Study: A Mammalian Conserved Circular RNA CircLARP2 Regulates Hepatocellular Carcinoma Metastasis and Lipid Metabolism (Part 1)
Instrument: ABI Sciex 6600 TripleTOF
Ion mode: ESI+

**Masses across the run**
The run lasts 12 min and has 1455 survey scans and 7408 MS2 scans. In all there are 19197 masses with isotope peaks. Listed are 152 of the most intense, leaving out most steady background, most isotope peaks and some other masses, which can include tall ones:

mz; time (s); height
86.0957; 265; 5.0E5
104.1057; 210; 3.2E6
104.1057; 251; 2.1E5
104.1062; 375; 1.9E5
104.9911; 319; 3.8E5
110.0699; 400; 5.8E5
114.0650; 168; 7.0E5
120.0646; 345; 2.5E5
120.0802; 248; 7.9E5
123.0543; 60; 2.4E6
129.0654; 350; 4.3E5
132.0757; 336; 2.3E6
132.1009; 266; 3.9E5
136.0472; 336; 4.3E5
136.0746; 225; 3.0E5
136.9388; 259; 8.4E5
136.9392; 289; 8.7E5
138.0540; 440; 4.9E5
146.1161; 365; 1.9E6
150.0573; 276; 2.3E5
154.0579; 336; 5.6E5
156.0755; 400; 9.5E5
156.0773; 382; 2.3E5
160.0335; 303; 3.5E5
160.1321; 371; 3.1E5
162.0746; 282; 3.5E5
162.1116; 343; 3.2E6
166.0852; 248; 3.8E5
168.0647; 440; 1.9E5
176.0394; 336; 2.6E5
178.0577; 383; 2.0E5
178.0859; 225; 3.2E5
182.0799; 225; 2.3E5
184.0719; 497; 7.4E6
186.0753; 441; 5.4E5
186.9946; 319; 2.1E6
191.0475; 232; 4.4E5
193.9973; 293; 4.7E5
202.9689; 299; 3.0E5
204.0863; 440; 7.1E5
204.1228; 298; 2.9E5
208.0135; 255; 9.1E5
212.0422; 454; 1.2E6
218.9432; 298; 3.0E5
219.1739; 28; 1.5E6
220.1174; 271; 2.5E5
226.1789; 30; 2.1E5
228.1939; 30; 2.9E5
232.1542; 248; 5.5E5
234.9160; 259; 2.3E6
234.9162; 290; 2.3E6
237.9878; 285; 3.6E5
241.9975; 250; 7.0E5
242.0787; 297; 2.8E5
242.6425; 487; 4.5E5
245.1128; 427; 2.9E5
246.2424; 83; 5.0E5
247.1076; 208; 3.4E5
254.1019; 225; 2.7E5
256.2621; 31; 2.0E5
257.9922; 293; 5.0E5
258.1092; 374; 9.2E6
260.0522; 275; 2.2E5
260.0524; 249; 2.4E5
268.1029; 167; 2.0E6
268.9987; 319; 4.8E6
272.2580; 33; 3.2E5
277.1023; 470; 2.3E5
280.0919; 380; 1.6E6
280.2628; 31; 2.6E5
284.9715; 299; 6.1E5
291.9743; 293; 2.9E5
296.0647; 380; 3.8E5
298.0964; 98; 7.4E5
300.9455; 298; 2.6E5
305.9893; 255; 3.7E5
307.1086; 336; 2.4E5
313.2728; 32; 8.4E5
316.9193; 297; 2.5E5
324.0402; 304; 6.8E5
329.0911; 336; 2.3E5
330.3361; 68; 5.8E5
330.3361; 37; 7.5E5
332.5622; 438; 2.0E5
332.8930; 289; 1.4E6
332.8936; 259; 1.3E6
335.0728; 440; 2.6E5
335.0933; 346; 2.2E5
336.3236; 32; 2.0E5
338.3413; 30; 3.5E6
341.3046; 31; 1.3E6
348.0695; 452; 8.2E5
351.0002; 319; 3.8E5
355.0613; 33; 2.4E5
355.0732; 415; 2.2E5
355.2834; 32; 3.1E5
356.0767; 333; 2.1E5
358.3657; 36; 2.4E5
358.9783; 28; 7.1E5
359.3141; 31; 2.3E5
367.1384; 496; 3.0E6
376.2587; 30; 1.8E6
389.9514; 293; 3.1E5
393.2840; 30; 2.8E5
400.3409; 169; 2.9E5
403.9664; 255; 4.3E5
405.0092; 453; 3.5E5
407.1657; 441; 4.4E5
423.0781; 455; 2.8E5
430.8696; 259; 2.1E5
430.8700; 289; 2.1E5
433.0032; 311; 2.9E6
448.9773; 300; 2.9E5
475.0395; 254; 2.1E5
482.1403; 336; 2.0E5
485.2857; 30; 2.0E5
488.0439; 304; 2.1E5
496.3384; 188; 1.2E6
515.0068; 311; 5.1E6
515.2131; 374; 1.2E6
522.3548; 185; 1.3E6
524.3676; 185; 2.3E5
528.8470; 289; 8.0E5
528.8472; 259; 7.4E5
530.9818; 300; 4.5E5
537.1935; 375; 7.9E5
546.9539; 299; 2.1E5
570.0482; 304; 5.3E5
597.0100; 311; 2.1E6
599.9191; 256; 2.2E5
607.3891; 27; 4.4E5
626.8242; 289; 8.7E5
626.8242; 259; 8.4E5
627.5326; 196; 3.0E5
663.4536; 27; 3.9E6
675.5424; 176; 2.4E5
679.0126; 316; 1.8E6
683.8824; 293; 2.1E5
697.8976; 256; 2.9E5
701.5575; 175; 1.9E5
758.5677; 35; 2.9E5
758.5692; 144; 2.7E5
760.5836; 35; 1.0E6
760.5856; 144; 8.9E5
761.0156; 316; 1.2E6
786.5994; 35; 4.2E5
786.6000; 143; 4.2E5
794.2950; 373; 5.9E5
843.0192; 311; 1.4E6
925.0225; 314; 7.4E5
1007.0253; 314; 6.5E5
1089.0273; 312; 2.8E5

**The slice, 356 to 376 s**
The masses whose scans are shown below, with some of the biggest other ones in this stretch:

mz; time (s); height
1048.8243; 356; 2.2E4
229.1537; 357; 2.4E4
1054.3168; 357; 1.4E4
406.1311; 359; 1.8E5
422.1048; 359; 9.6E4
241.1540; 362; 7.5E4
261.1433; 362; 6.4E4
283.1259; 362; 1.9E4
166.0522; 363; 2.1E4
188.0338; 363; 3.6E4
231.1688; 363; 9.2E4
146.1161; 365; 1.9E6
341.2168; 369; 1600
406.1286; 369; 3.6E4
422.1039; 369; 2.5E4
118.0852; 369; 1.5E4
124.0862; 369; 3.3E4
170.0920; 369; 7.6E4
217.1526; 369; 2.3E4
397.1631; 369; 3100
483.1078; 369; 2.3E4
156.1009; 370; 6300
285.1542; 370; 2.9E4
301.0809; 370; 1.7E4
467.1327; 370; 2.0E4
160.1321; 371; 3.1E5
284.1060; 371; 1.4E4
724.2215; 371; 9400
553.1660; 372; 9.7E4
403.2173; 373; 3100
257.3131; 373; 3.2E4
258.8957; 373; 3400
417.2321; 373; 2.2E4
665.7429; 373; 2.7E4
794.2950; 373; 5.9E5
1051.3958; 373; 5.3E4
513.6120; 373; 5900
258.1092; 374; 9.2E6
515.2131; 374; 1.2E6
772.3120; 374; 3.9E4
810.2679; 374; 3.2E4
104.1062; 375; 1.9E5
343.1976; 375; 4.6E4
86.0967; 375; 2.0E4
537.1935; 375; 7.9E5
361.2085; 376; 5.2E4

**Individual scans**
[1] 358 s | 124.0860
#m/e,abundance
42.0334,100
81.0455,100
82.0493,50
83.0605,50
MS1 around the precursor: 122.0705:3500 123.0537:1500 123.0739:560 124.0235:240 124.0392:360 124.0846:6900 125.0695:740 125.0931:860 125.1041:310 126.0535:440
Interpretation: Composition C6H10N3+; not identified further. Possibly formed in the source. Estimated probability 0.92.

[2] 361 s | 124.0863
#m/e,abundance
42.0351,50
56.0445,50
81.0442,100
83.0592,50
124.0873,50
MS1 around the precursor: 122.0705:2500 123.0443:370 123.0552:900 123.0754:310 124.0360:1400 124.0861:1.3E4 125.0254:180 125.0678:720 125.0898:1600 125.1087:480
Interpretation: Composition C6H10N3+; not identified further. Possibly formed in the source. Estimated probability 1.00.

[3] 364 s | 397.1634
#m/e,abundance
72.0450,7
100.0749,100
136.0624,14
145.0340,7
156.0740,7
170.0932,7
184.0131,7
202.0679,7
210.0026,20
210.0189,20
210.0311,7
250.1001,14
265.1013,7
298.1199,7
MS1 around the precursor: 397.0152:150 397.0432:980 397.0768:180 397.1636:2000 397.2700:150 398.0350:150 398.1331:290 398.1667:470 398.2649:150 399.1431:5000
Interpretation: [M]+ of C16H25N6O4S, probably CC(=O)NCCC[S+](C)CC1OC(n2cnc3c(N)ncnc32)C(O)C1O. This scan alone may not settle the call. Estimated probability 0.72.
Possible structures for C16H25N6O4S [M]+ (probability):
  CC(=O)NCCC[S+](C)CC1OC(n2cnc3c(N)ncnc32)C(O)C1O (72%)
  none of these (28%)

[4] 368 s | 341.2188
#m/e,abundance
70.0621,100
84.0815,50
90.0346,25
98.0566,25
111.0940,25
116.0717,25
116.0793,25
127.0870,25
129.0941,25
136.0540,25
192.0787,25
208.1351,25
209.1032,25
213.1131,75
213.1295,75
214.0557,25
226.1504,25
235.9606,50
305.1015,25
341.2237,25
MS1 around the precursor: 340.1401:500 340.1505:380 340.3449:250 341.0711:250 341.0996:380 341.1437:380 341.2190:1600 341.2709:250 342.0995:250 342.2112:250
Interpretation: Ion formula probably C16H29N4O4+. This scan alone may not settle the call.

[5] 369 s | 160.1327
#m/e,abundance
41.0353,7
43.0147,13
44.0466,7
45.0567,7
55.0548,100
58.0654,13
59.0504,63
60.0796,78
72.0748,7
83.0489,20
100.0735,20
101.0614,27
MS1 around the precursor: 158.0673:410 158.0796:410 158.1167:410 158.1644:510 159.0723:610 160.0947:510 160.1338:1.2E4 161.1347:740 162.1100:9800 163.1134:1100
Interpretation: [M]+, C8H18NO2, C(=O)(O)CCCC[N+](C)(C)C, 5-Aminovaleric acid betaine [level 2]

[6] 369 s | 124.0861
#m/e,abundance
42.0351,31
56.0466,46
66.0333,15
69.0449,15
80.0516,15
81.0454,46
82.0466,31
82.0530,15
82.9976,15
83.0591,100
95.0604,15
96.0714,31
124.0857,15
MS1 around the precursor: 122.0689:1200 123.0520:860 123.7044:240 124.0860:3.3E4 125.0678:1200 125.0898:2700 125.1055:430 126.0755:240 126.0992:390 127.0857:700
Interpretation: Composition C6H10N3+; not identified further. Possibly formed in the source. Estimated probability 1.00.

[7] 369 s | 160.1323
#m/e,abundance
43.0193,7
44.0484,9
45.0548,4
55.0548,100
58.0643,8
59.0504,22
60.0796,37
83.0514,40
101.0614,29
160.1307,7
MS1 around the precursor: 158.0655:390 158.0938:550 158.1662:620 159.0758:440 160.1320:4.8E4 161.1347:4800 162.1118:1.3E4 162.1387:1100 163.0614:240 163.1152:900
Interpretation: C8H18NO2, seen as [M]+. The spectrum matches 5-Aminovaleric acid betaine, C[N+](C)(C)CCCCC(=O)O (MSI level 2).

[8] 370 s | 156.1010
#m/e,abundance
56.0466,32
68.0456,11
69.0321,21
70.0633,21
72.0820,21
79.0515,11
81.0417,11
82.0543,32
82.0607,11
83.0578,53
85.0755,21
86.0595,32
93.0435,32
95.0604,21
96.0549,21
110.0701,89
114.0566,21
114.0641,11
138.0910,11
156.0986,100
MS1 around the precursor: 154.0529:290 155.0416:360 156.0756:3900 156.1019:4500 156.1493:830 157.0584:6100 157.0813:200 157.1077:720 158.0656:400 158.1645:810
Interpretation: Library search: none. No formula scored well. Small ions: 95.0604 C5H7N2+, 86.0595 C4H8NO+, 85.0755 C4H9N2+, 72.0820 C4H10N+. The spectrum may be mixed.

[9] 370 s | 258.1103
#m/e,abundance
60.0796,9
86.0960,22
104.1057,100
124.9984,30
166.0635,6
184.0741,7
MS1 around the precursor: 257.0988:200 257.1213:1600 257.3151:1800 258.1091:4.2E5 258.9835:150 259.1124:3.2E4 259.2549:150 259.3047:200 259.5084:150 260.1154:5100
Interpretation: Glycero-3-phosphocholine, C8H20NO6P, [M+H]+, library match (level 2). SMILES C(O)(CO)COP(=O)([O-])OCC[N+](C)(C)C

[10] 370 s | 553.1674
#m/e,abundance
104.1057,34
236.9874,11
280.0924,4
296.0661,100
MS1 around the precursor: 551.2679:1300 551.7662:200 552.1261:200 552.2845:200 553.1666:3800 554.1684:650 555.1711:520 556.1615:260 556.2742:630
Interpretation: Appears at about the same time as scan 9, and the two masses fit one molecule, C8H20NO6P, as [M+H]+ there and [2M+K]+ here. The ion is then C16H40KN2O12P2+.

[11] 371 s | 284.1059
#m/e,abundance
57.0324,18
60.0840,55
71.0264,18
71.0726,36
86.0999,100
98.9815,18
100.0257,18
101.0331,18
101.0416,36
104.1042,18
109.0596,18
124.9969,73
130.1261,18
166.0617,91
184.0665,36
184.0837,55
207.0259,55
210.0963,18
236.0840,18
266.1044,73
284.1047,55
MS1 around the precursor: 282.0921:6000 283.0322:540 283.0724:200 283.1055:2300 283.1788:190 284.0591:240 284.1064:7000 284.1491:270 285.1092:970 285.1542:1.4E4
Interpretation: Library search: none. No formula scored well. Small ions: 101.0331 C3H5N2O2+, 57.0324 C3H5O+.

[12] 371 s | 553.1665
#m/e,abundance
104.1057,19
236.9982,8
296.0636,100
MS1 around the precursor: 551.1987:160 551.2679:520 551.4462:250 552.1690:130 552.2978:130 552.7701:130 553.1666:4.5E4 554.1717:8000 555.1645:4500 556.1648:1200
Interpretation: Comes out with scan 9, and together they fit one molecule, C8H20NO6P, as [M+H]+ there and [2M+K]+ here. That would make the ion C16H40KN2O12P2+.

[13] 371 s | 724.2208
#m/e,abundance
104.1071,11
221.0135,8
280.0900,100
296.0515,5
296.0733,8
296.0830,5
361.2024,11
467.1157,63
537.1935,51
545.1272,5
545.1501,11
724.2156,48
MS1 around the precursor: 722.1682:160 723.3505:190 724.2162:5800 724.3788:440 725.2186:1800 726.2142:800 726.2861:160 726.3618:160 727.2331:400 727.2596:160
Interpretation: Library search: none. Ranked ion formulas (unconfirmed): C36H38NO15+, score 0.13. Small ions: 104.1071 C5H14NO+.

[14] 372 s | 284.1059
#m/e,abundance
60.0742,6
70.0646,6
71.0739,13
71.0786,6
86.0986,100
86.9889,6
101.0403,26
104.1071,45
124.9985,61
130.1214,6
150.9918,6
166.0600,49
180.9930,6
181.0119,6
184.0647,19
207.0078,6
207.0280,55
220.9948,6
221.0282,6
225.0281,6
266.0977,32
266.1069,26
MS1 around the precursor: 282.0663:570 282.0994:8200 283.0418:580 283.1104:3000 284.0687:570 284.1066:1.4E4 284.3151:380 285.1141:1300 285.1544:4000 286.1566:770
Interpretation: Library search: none. No formula scored well. Small ions: 104.1071 C5H14NO+, 70.0646 C4H8N+.

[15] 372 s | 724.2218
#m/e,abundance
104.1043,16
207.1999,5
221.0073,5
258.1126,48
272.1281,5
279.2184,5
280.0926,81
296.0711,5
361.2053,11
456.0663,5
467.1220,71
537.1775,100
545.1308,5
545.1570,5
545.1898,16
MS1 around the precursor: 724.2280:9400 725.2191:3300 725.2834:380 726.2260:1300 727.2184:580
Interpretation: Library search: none. Ranked ion formulas (unconfirmed): C36H38NO15+, score 0.25.

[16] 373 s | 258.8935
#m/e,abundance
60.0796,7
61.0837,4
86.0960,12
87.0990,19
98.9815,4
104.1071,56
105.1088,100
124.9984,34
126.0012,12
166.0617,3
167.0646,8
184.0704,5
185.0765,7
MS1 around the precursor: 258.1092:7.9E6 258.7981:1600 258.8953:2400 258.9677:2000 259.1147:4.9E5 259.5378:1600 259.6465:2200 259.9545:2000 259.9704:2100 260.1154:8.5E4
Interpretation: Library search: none. No formula scored well. The spectrum may be mixed.

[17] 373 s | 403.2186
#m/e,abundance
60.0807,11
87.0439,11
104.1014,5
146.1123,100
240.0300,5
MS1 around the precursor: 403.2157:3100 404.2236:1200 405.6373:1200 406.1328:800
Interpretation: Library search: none. No formula scored well. Small ions: 87.0439 C4H7O2+, 60.0807 C3H10N+.

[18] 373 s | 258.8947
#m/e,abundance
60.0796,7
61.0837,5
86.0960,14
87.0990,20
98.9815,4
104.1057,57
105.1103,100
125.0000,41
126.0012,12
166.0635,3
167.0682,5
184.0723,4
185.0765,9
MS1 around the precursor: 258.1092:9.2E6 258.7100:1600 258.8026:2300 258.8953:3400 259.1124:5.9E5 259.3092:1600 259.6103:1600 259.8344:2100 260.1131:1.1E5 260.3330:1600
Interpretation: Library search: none. No formula scored well. The spectrum may be mixed.

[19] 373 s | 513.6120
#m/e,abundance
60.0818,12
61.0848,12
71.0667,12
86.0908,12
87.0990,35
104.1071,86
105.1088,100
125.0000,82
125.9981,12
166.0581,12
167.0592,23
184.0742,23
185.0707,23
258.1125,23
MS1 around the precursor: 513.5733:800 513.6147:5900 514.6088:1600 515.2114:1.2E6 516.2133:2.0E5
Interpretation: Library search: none. No formula scored well. Small ions: 104.1071 C5H14NO+, 60.0818 C3H10N+.

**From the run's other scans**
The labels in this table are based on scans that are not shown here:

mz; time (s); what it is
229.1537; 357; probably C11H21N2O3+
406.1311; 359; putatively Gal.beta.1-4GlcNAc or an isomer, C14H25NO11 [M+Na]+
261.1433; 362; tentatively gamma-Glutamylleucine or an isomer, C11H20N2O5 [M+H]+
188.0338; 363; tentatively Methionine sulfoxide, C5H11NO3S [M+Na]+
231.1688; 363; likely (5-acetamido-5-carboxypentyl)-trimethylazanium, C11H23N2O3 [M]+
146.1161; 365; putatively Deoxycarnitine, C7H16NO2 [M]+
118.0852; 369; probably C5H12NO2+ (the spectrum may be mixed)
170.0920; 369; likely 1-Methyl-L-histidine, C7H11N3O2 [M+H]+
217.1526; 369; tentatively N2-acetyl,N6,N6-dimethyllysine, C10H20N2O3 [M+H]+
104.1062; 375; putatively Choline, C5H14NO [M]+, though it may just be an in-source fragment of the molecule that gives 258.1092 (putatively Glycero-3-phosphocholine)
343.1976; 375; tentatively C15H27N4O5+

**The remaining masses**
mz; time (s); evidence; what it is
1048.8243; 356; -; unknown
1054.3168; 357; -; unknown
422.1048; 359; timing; probably [M+K]+ of the molecule that gives 406.1311 (putatively Gal.beta.1-4GlcNAc or an isomer)
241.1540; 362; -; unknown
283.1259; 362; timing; probably [M+Na]+ of the molecule that gives 261.1433 (tentatively gamma-Glutamylleucine or an isomer)
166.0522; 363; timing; probably [M+H]+ of the molecule that gives 188.0338 (tentatively Methionine sulfoxide)
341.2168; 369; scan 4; tentatively C16H29N4O4+
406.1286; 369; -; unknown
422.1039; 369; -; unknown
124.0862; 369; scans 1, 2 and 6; C6H10N3+
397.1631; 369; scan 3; likely CC(=O)NCCC[S+](C)CC1OC(n2cnc3c(N)ncnc32)C(O)C1O, C16H25N6O4S [M]+
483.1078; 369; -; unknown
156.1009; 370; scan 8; unknown
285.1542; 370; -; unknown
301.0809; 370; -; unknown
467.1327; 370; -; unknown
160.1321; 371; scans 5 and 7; putatively 5-Aminovaleric acid betaine, C8H18NO2 [M]+
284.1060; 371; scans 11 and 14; unknown
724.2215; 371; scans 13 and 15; unknown
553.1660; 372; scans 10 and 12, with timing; probably [2M+K]+ of the molecule that gives 258.1092 (putatively Glycero-3-phosphocholine)
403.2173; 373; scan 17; unknown
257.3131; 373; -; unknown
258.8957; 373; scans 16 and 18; unknown
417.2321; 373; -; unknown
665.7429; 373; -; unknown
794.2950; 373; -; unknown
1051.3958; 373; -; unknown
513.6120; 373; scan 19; unknown
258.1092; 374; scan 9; putatively Glycero-3-phosphocholine, C8H20NO6P [M+H]+
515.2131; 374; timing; probably [2M+H]+ of the molecule that gives 258.1092 (putatively Glycero-3-phosphocholine)
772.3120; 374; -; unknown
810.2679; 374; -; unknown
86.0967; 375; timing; probably an in-source fragment of the molecule that gives 258.1092 (putatively Glycero-3-phosphocholine)
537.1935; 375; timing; probably [2M+Na]+ of the molecule that gives 258.1092 (putatively Glycero-3-phosphocholine)
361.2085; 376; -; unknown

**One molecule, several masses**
- At 359 s, 2 masses probably come from one molecule, putatively Gal.beta.1-4GlcNAc or an isomer (C14H25NO11): 406.1311 [M+Na]+ and 422.1048 [M+K]+.
- At 362 s, 2 masses probably come from one molecule, tentatively gamma-Glutamylleucine or an isomer (C11H20N2O5): 261.1433 [M+H]+ and 283.1259 [M+Na]+.
- At 363 s, 2 masses probably come from one molecule, tentatively Methionine sulfoxide (C5H11NO3S): 188.0338 [M+Na]+ and 166.0522 [M+H]+.
- At 374 s, 5 masses probably come from one molecule, putatively Glycero-3-phosphocholine (C8H20NO6P): 258.1092 [M+H]+, 515.2131 [2M+H]+, 537.1935 [2M+Na]+, 553.1660 [2M+K]+ and 86.0967 fragment.